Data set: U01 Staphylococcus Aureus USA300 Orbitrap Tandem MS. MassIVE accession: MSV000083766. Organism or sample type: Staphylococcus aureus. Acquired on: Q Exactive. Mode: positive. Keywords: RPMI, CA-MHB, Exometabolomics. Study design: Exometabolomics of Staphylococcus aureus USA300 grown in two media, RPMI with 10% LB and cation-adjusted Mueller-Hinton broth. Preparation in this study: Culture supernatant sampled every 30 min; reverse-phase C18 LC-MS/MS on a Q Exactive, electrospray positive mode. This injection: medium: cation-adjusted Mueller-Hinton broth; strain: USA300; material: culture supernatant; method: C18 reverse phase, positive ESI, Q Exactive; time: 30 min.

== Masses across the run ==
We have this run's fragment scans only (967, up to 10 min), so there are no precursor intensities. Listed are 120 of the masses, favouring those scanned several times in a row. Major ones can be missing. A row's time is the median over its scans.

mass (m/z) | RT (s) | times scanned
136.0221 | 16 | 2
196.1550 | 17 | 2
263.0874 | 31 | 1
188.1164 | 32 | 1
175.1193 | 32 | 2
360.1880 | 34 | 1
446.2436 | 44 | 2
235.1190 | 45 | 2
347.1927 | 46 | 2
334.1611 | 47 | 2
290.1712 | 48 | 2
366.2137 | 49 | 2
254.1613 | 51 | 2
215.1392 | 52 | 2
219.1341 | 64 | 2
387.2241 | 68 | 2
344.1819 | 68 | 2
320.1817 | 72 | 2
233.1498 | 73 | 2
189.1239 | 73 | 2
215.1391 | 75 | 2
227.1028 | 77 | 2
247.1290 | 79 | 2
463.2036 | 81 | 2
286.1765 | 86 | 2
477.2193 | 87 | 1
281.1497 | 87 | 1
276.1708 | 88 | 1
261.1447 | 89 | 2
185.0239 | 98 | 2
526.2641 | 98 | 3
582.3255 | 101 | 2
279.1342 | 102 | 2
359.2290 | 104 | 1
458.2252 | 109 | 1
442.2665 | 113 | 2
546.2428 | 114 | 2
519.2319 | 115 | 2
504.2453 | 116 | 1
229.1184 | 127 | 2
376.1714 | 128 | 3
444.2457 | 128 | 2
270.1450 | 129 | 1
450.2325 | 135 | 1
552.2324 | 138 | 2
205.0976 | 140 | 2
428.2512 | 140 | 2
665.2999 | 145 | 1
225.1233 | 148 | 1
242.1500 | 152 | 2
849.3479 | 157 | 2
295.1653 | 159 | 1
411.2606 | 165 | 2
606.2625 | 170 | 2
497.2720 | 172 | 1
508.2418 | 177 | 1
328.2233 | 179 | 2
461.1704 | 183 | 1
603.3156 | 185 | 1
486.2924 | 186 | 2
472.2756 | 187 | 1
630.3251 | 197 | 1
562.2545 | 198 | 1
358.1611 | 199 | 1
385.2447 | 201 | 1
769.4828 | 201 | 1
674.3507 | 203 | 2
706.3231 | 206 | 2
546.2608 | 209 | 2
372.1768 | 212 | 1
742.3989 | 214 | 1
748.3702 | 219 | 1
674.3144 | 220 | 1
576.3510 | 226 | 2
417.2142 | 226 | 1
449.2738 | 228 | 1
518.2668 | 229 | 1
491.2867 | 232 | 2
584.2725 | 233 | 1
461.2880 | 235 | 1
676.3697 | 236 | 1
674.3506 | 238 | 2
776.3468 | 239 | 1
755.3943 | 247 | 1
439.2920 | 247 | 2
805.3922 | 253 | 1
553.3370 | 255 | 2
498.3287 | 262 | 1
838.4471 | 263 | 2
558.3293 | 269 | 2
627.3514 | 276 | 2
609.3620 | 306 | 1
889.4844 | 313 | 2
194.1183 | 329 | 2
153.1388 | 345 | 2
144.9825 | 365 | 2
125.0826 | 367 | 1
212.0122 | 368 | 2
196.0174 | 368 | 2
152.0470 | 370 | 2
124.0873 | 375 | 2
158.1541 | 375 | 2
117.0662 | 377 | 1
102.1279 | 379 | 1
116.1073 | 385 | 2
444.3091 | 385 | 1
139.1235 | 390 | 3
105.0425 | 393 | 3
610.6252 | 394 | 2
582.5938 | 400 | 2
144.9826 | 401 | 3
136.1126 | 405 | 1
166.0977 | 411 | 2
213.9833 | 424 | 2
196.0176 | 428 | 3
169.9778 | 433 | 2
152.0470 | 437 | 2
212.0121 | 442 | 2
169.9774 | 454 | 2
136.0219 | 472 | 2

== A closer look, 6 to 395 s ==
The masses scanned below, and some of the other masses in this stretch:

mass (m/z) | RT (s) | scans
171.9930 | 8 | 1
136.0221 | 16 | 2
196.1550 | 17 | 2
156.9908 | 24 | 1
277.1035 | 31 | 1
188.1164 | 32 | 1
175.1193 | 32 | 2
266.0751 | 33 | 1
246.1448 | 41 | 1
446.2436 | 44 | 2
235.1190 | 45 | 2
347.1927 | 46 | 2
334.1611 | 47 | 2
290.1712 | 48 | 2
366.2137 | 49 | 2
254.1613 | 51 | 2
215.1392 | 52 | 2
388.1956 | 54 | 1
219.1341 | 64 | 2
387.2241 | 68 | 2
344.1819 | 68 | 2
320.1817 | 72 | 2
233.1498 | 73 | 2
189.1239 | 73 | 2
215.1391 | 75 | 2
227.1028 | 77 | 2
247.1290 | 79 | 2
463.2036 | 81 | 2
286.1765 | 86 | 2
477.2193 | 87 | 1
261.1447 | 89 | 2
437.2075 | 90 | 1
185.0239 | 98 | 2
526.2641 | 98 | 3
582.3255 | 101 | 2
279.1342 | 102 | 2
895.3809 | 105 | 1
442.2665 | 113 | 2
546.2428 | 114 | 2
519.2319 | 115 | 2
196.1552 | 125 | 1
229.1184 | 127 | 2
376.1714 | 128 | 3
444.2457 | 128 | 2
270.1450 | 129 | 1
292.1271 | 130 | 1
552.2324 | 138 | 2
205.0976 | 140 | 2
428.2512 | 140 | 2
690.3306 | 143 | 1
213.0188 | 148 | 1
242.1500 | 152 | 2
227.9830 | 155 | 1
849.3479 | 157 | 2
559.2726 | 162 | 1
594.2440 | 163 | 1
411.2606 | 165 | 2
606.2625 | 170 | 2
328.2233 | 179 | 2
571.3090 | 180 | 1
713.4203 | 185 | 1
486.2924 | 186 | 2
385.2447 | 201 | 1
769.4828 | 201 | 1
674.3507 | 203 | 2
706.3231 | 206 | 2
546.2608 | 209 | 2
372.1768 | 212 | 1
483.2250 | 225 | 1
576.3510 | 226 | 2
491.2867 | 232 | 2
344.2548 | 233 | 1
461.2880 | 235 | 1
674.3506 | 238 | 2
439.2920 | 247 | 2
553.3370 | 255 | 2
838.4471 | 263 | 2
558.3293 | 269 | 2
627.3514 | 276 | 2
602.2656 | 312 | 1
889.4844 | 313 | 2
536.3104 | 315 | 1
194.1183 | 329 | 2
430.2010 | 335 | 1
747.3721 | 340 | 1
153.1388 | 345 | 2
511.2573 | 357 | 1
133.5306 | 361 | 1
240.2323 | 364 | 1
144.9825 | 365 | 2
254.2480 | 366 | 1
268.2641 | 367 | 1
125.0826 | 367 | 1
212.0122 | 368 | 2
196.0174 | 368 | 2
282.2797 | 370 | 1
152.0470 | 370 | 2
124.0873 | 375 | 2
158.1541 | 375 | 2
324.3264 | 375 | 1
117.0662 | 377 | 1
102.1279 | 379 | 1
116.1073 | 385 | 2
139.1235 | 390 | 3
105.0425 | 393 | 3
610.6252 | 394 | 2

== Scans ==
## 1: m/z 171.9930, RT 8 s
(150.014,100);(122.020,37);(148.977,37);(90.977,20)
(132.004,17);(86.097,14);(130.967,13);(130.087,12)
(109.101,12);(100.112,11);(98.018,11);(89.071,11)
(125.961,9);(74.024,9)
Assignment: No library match. No confident formula. By mass alone: 74.024 C2H4NO2+.

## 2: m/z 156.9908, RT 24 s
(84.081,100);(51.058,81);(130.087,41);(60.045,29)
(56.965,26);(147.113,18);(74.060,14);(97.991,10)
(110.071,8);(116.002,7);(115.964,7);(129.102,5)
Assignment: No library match. No confident formula.

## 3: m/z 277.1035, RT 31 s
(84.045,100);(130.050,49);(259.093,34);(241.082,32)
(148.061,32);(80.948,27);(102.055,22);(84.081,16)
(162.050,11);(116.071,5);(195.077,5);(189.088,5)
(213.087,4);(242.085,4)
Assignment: Tentatively Glu-glu, NC(CCC(=O)O)C(=O)NC(CCC(=O)O)C(=O)O or a related isomer (C10H16N2O7, [M+H]+). Class: Carboxylic acids and derivatives.
Assigned peaks: 259.093 C10H15N2O6+; 241.082 C10H13N2O5+; 213.087 C9H13N2O4+; 195.077 C9H11N2O3+; 189.088 C7H13N2O4+; 148.061 C5H10NO4+; 130.050 C5H8NO3+; 116.071 C5H10NO2+; 102.055 C4H8NO2+; 84.081 C5H10N+; 84.045 C4H6NO+

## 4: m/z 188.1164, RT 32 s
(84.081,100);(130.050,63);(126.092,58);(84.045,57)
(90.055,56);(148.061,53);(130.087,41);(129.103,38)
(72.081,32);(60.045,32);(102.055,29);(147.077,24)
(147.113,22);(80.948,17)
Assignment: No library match. No confident formula. By mass alone: 147.113 C6H15N2O2+, 147.077 C5H11N2O3+, 130.087 C6H12NO2+, 130.050 C5H8NO3+, 129.103 C6H13N2O+, 126.092 C7H12NO+, 84.081 C5H10N+, 72.081 C4H10N+. Possible markers: 84.081 (lysine or pipecolate immonium).

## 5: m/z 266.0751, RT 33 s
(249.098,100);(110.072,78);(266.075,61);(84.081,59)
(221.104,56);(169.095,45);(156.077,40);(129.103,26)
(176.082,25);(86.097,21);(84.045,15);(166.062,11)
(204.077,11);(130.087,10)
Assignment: Best ion formula, uncertain: C9H13N3NaO5+. This ion alone may not settle the call.
Assigned peaks: 266.075 precursor; 166.062 C7H8N3O2+; 156.077 C6H10N3O2+; 130.087 C6H12NO2+; 129.103 C6H13N2O+; 110.072 C5H8N3+; 86.097 C5H12N+; 84.081 C5H10N+; 84.045 C4H6NO+

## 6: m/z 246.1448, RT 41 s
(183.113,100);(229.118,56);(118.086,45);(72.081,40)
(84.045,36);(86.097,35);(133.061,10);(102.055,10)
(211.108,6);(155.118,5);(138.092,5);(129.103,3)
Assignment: Tentatively Pyroglutamylvaline, CC(C)C(NC(=O)C1CCC(=O)N1)C(=O)O or a related isomer (C10H16N2O4, [M+NH4]+). Class: Carboxylic acids and derivatives.
Assigned peaks: 229.118 C10H17N2O4+; 211.108 C10H15N2O3+; 183.113 C9H15N2O2+; 155.118 C8H15N2O+; 138.092 C8H12NO+; 133.061 C4H9N2O3+; 118.086 C5H12NO2+; 102.055 C4H8NO2+; 86.097 C5H12N+; 84.045 C4H6NO+; 72.081 C4H10N+

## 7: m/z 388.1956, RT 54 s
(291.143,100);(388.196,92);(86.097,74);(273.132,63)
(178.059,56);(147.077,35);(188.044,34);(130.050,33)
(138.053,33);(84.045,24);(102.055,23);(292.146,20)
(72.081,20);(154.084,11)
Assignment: Likely formula C17H27N5O4 ([M+Na]+, ion C17H27N5NaO4+). This ion alone may not settle the call.
Assigned peaks: 388.196 precursor; 291.143 C12H20N4NaO3+; 273.132 C12H18N4NaO2+; 188.044 C7H7N3NaO2+; 178.059 C6H9N3NaO2+; 154.084 C6H13NNaO2+; 147.077 C5H11N2O3+; 138.053 C5H9NNaO2+; 130.050 C5H8NO3+; 102.055 C4H8NO2+; 86.097 C5H12N+; 84.045 C4H6NO+; 72.081 C4H10N+

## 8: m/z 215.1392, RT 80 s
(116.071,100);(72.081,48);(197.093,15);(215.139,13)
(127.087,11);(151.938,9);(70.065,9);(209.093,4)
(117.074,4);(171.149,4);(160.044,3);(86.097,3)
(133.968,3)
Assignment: Tentatively Valylproline, CC(C)C(N)C(=O)N1CCCC1C(=O)O or a related isomer (C10H18N2O3, [M+H]+). Class: Carboxylic acids and derivatives.
Assigned peaks: 215.139 precursor; 127.087 C6H11N2O+; 116.071 C5H10NO2+; 72.081 C4H10N+; 70.065 C4H8N+

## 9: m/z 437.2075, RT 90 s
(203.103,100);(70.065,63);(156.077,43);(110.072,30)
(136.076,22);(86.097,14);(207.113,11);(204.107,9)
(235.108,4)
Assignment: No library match. Formula candidates: C17H33N4O7S+, score 0.27. By mass alone: 156.077 C6H10N3O2+, 136.076 C8H10NO+, 110.072 C5H8N3+, 86.097 C5H12N+, 70.065 C4H8N+. Possible markers: 136.076 (tyrosine immonium), 110.072 (histidine immonium), 70.065 (proline immonium).

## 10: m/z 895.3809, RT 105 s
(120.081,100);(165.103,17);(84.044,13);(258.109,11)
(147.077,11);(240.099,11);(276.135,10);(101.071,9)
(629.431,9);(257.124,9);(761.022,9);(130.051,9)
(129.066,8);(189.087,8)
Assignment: Likely formula C20H28N4O7 ([2M+Na]+, ion C40H56N8NaO14+). This ion alone may not settle the call.
Assigned peaks: 189.087 C7H13N2O4+; 165.103 C9H13N2O+; 147.077 C5H11N2O3+; 130.051 C5H8NO3+; 129.066 C5H9N2O2+; 120.081 C8H10N+; 101.071 C4H9N2O+; 84.044 C4H6NO+

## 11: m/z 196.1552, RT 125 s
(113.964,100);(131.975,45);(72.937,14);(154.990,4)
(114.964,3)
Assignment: Reads as inorganic or metal-containing ion.

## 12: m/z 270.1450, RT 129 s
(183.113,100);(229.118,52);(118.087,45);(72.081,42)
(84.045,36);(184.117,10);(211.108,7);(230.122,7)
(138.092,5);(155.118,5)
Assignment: Best ion formula, uncertain: C12H20N3O4+.
Assigned peaks: 229.118 C10H17N2O4+; 211.108 C10H15N2O3+; 183.113 C9H15N2O2+; 155.118 C8H15N2O+; 138.092 C8H12NO+; 118.087 C5H12NO2+; 84.045 C4H6NO+; 72.081 C4H10N+

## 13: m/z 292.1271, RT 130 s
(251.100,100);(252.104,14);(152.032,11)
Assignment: Best ion formula, uncertain: C12H19N3NaO4+.
Assigned peaks: 251.100 C10H16N2NaO4+; 152.032 C5H7NNaO3+

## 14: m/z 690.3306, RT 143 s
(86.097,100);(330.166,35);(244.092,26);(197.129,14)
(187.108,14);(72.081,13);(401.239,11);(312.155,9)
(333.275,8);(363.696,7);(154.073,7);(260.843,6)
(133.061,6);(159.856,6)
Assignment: Likely formula C28H47N7O13 ([M+H]+, ion C28H48N7O13+). This scan alone may not settle the call.
Assigned peaks: 333.275 C17H37N2O4+; 330.166 C14H24N3O6+; 244.092 C9H14N3O5+; 197.129 C10H17N2O2+; 187.108 C8H15N2O3+; 154.073 C5H8N5O+; 133.061 C4H9N2O3+; 86.097 C5H12N+; 72.081 C4H10N+

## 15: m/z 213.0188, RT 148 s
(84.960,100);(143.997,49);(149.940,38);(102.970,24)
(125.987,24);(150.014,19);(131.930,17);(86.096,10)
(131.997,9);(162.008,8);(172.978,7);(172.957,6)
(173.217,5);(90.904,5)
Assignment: Reads as inorganic or metal-containing ion.

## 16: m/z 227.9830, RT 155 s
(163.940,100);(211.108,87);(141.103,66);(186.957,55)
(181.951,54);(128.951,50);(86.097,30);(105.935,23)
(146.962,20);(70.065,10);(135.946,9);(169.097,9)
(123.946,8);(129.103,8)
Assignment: Reads as inorganic or metal-containing ion.

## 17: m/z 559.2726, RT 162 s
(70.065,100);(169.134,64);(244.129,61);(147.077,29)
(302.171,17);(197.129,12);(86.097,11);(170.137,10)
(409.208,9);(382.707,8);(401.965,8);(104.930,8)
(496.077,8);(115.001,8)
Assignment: Likely formula C23H38N6O10 ([M+H]+, ion C23H39N6O10+). Class: Polypeptides. This scan alone may not settle the call.
Assigned peaks: 302.171 C13H24N3O5+; 244.129 C10H18N3O4+; 197.129 C10H17N2O2+; 169.134 C9H17N2O+; 147.077 C5H11N2O3+; 86.097 C5H12N+; 70.065 C4H8N+

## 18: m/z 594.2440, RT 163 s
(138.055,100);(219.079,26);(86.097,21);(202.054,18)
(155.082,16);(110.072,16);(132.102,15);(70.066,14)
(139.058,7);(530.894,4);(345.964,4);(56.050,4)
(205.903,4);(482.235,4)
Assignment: Best ion formula, uncertain: C23H40N5O11S+.
Assigned peaks: 202.054 C8H12NO3S+; 155.082 C7H11N2O2+; 138.055 C7H8NO2+; 132.102 C6H14NO2+; 110.072 C5H8N3+; 86.097 C5H12N+; 70.066 C4H8N+

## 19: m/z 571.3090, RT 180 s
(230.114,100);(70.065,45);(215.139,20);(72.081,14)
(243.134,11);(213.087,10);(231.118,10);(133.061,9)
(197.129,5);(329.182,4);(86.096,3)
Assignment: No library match. No confident formula. By mass alone: 72.081 C4H10N+, 70.065 C4H8N+. Possible markers: 70.065 (proline immonium).

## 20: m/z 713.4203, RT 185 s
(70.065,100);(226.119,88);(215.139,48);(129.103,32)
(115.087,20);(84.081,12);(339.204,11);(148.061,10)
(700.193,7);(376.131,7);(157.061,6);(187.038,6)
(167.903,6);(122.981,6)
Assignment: Likely formula C32H56N8O10 ([M+H]+, ion C32H57N8O10+).
Assigned peaks: 226.119 C10H16N3O3+; 215.139 C10H19N2O3+; 157.061 C6H9N2O3+; 148.061 C5H10NO4+; 129.103 C6H13N2O+; 115.087 C5H11N2O+; 84.081 C5H10N+; 70.065 C4H8N+

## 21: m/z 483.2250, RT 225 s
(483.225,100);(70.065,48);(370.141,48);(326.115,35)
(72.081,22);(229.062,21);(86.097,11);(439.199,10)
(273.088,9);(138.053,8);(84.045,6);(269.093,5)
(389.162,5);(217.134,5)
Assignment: Likely formula C20H36N4O6S ([M+Na]+, ion C20H36N4NaO6S+). Class: Carboxylic acids and derivatives. This ion alone may not settle the call.
Assigned peaks: 483.225 precursor; 439.199 C18H32N4NaO5S+; 370.141 C14H25N3NaO5S+; 326.115 C12H21N3NaO4S+; 217.134 C13H17N2O+; 138.053 C5H9NNaO2+; 86.097 C5H12N+; 84.045 C4H6NO+; 72.081 C4H10N+; 70.065 C4H8N+

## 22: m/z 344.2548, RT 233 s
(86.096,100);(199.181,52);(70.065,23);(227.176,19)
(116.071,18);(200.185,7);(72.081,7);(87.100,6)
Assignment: Likely formula C17H33N3O4 ([M+H]+, ion C17H34N3O4+).
Structure candidates for C17H33N3O4 [M+H]+, most likely first: Leu-Leu-Val, CC(C)CC(N)C(=O)NC(CC(C)C)C(=O)NC(C(=O)O)C(C)C (5%); Ile-Leu-Val, CCC(C)C(N)C(=O)NC(CC(C)C)C(=O)NC(C(=O)O)C(C)C (3%); Leu-Ile-Val, CCC(C)C(NC(=O)C(N)CC(C)C)C(=O)NC(C(=O)O)C(C)C (3%); other (89%)
Assigned peaks: 227.176 C12H23N2O2+; 199.181 C11H23N2O+; 116.071 C5H10NO2+; 86.096 C5H12N+; 72.081 C4H10N+; 70.065 C4H8N+

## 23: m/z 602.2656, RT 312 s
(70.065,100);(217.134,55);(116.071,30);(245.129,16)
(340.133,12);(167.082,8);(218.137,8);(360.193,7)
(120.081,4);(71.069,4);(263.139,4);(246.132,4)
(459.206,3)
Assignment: Likely formula C29H39N5O7S ([M+H]+, ion C29H40N5O7S+). Class: Polypeptides.
Structure candidates for C29H39N5O7S [M+H]+, most likely first: CSCCC(NC(=O)C1CCC(=O)N1)C(=O)N1CCCC1C(=O)NC(Cc1ccccc1)C(=O)N1CCCC1C(=O)O (in silico) (21%); other (79%)
Assigned peaks: 340.133 C15H22N3O4S+; 245.129 C14H17N2O2+; 217.134 C13H17N2O+; 167.082 C8H11N2O2+; 120.081 C8H10N+; 116.071 C5H10NO2+; 70.065 C4H8N+

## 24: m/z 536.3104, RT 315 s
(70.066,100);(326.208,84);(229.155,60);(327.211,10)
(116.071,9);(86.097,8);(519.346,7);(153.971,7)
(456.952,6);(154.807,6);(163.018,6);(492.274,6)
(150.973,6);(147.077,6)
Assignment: Likely formula C26H41N5O7 ([M+H]+, ion C26H42N5O7+). Class: Polypeptides.
Structure candidates for C26H41N5O7 [M+H]+, most likely first: CC(C)CC(NC(=O)C1CCCN1C(=O)C1CCCN1C(=O)C(NC(=O)C1CCC(=O)N1)C(C)C)C(=O)O (in silico) (8%); CCC(C)C(NC(=O)C1CCCN1C(=O)C1CCCN1C(=O)C(NC(=O)C1CCC(=O)N1)C(C)C)C(=O)O (in silico) (5%); other (87%)
Assigned peaks: 326.208 C16H28N3O4+; 229.155 C11H21N2O3+; 147.077 C5H11N2O3+; 116.071 C5H10NO2+; 86.097 C5H12N+; 70.066 C4H8N+

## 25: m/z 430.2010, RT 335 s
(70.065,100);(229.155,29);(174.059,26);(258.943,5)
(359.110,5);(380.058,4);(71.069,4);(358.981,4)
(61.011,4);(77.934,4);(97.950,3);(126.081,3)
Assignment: Likely formula C19H31N3O6S ([M+H]+, ion C19H32N3O6S+).
Assigned peaks: 229.155 C11H21N2O3+; 174.059 C7H12NO2S+; 70.065 C4H8N+

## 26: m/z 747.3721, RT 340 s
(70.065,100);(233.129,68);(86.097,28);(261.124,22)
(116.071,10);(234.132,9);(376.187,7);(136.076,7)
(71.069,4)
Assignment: The ion is C39H51N6O9+. Class: Polypeptides.
Assigned peaks: 376.187 C19H26N3O5+; 261.124 C14H17N2O3+; 233.129 C13H17N2O2+; 136.076 C8H10NO+; 116.071 C5H10NO2+; 86.097 C5H12N+; 70.065 C4H8N+

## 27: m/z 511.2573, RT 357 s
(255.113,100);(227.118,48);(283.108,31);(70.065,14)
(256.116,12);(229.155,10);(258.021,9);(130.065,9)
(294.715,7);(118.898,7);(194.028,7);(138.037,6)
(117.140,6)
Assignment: Likely formula C27H34N4O6 ([M+H]+, ion C27H35N4O6+).
Assigned peaks: 283.108 C16H15N2O3+; 255.113 C15H15N2O2+; 229.155 C11H21N2O3+; 227.118 C14H15N2O+; 130.065 C9H8N+; 117.140 C6H17N2+; 70.065 C4H8N+

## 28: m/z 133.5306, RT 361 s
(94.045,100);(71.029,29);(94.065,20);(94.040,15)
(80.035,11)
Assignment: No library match. No confident formula.

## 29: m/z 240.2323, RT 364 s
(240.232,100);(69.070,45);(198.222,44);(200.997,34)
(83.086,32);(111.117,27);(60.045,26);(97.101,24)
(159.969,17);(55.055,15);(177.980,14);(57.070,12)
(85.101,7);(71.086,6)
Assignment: The ion is C15H30NO+.
Assigned peaks: 240.232 precursor; 198.222 C13H28N+; 111.117 C8H15+; 97.101 C7H13+; 85.101 C6H13+; 83.086 C6H11+; 71.086 C5H11+; 69.070 C5H9+; 60.045 C2H6NO+; 57.070 C4H9+; 55.055 C4H7+

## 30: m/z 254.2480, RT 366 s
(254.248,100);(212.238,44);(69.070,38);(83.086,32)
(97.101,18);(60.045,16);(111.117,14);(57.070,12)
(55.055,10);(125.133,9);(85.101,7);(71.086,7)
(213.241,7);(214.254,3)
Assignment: Likely formula C16H31NO ([M+H]+, ion C16H32NO+).
Assigned peaks: 254.248 precursor; 212.238 C14H30N+; 125.133 C9H17+; 111.117 C8H15+; 97.101 C7H13+; 85.101 C6H13+; 83.086 C6H11+; 71.086 C5H11+; 69.070 C5H9+; 60.045 C2H6NO+; 57.070 C4H9+; 55.055 C4H7+

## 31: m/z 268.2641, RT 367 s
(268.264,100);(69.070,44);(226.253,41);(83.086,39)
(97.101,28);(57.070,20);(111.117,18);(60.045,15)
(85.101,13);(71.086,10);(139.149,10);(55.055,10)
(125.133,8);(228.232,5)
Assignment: Best ion formula, uncertain: C17H34NO+.
Assigned peaks: 268.264 precursor; 228.232 C14H30NO+; 226.253 C15H32N+; 139.149 C10H19+; 125.133 C9H17+; 111.117 C8H15+; 97.101 C7H13+; 85.101 C6H13+; 83.086 C6H11+; 71.086 C5H11+; 69.070 C5H9+; 60.045 C2H6NO+; 57.070 C4H9+; 55.055 C4H7+

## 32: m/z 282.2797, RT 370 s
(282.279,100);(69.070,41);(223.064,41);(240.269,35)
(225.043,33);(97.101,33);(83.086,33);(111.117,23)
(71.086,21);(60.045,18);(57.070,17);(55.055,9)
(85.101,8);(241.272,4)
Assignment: The ion is C18H36NO+.
Structure candidates, most likely first: N-[(E)-hexadec-2-enyl]acetamide, CCCCCCCCCCCCCC=CCNC(C)=O as [M+H]+ (28%); N-[(2S,3R)-3-hydroxyhexadecan-2-yl]acetamide, CCCCCCCCCCCCCC(O)C(C)NC(C)=O as [M+H-H2O]+ (4%); other (68%)
Assigned peaks: 282.279 precursor; 240.269 C16H34N+; 111.117 C8H15+; 97.101 C7H13+; 85.101 C6H13+; 83.086 C6H11+; 71.086 C5H11+; 69.070 C5H9+; 60.045 C2H6NO+; 57.070 C4H9+; 55.055 C4H7+

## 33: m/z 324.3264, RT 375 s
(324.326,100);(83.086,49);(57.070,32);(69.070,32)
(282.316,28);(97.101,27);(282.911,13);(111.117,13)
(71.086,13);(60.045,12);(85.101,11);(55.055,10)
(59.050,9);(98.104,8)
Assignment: The ion is C21H42NO+.
Assigned peaks: 324.326 precursor; 282.316 C19H40N+; 111.117 C8H15+; 97.101 C7H13+; 85.101 C6H13+; 83.086 C6H11+; 71.086 C5H11+; 69.070 C5H9+; 60.045 C2H6NO+; 59.050 C3H7O+; 57.070 C4H9+; 55.055 C4H7+

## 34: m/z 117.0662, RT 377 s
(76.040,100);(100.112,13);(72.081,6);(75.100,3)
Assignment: The ion is C4H9N2O2+.
Assigned peaks: 76.040 C2H6NO2+

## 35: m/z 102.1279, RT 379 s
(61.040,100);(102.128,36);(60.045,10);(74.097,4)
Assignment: The ion is C6H16N+. Much of the strong signal is not assigned to this ion.

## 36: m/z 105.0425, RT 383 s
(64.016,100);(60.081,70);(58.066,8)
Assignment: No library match. No confident formula.

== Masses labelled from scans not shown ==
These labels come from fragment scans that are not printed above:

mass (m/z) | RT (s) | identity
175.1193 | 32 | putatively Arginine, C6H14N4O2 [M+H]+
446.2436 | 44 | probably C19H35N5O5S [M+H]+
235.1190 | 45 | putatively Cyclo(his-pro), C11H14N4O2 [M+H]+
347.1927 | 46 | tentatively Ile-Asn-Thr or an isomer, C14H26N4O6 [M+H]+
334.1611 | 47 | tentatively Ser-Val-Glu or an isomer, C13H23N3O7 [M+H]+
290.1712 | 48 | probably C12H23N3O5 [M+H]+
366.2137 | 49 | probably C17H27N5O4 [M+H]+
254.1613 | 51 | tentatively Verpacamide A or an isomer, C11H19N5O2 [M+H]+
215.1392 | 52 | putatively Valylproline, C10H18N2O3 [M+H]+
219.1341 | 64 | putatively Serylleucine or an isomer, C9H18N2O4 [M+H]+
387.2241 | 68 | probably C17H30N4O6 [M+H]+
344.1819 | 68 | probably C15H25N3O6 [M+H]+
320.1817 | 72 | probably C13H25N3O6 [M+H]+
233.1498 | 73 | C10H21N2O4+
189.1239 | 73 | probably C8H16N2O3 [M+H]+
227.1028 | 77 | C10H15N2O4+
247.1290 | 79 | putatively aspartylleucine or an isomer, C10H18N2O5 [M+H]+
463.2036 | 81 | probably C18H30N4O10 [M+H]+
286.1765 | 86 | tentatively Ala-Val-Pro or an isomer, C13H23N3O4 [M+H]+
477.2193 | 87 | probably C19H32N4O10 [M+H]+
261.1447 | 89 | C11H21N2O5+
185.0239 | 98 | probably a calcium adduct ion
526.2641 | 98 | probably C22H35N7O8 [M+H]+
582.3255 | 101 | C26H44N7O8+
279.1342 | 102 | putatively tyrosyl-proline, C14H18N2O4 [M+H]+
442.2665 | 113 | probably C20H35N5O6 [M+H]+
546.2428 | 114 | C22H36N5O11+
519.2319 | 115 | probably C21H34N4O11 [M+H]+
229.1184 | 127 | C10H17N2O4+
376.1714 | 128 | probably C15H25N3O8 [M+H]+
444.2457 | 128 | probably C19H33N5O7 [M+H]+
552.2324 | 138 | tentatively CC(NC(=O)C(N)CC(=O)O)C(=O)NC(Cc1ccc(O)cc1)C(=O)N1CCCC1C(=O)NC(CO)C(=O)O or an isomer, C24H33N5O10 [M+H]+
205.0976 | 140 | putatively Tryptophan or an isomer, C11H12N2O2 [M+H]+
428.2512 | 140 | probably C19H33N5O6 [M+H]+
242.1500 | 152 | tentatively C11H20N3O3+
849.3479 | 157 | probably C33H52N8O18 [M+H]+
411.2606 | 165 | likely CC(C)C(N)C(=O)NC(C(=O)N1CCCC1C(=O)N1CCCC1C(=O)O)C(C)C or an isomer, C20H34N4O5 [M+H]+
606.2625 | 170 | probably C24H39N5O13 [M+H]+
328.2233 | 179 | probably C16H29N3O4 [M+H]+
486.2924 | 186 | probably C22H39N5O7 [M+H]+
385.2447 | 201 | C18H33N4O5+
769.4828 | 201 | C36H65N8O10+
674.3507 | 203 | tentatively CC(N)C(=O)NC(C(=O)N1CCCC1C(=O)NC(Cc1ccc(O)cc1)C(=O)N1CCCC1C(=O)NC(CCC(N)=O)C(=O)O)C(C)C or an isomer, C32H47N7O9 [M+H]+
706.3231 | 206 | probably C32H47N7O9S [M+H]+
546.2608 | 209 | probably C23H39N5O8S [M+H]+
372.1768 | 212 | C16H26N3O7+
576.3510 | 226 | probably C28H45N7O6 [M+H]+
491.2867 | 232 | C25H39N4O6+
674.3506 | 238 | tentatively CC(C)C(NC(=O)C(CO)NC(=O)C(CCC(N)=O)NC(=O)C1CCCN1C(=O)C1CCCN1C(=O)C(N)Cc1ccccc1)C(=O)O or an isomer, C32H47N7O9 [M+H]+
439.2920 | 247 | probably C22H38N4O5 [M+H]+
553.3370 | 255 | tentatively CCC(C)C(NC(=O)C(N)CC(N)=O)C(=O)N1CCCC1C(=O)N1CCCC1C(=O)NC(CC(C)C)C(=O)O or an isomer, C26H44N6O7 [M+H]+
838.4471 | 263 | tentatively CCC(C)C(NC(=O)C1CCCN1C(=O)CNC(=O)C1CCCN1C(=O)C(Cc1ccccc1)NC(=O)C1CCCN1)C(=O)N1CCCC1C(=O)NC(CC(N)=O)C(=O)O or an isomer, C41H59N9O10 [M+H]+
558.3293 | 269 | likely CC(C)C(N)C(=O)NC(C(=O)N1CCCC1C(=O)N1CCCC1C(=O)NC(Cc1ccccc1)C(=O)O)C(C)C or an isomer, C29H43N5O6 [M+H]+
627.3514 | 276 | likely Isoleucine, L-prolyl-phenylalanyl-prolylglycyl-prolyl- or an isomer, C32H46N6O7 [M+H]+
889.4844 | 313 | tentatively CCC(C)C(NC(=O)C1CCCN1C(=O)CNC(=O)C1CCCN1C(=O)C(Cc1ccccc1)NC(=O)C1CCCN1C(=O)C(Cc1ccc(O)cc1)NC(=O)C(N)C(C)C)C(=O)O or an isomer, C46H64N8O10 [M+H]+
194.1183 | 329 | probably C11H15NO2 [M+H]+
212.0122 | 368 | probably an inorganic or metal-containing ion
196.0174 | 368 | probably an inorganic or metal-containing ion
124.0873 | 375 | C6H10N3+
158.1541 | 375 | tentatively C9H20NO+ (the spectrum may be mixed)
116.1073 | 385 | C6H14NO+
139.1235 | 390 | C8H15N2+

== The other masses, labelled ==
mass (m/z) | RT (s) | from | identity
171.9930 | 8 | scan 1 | unknown
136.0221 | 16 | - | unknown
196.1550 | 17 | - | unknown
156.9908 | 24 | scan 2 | unknown
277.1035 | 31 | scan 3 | tentatively Glu-glu or an isomer, C10H16N2O7 [M+H]+
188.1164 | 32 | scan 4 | unknown
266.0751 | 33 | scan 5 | tentatively C9H13N3NaO5+
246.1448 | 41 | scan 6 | tentatively Pyroglutamylvaline or an isomer, C10H16N2O4 [M+NH4]+
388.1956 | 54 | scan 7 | probably C17H27N5O4 [M+Na]+
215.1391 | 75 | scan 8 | tentatively Valylproline or an isomer, C10H18N2O3 [M+H]+
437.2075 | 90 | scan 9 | unknown
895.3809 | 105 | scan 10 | probably C20H28N4O7 [2M+Na]+
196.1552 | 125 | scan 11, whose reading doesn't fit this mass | unknown
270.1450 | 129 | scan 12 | tentatively C12H20N3O4+
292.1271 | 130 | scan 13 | tentatively C12H19N3NaO4+
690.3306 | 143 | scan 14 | probably C28H47N7O13 [M+H]+
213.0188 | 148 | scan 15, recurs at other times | probably an inorganic or metal-containing ion (perhaps background, or a peak's tail)
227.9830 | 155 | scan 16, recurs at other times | probably an inorganic or metal-containing ion (perhaps background, or a peak's tail)
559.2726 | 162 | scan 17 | probably C23H38N6O10 [M+H]+
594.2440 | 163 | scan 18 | tentatively C23H40N5O11S+
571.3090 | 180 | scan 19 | unknown
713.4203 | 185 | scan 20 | probably C32H56N8O10 [M+H]+
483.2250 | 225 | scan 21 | probably C20H36N4O6S [M+Na]+
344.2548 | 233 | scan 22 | probably C17H33N3O4 [M+H]+
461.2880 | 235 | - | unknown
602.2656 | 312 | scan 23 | probably C29H39N5O7S [M+H]+
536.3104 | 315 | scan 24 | probably C26H41N5O7 [M+H]+
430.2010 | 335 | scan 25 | probably C19H31N3O6S [M+H]+
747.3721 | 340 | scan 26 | C39H51N6O9+
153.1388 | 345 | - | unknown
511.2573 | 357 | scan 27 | probably C27H34N4O6 [M+H]+
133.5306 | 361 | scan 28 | unknown
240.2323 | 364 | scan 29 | C15H30NO+
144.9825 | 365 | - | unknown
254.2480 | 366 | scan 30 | probably C16H31NO [M+H]+
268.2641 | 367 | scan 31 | tentatively C17H34NO+
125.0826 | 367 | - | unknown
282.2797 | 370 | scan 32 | C18H36NO+
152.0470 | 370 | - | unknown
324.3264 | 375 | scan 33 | C21H42NO+
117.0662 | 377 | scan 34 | C4H9N2O2+
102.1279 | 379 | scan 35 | probably C6H16N+ (the spectrum may be mixed)
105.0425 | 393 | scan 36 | unknown
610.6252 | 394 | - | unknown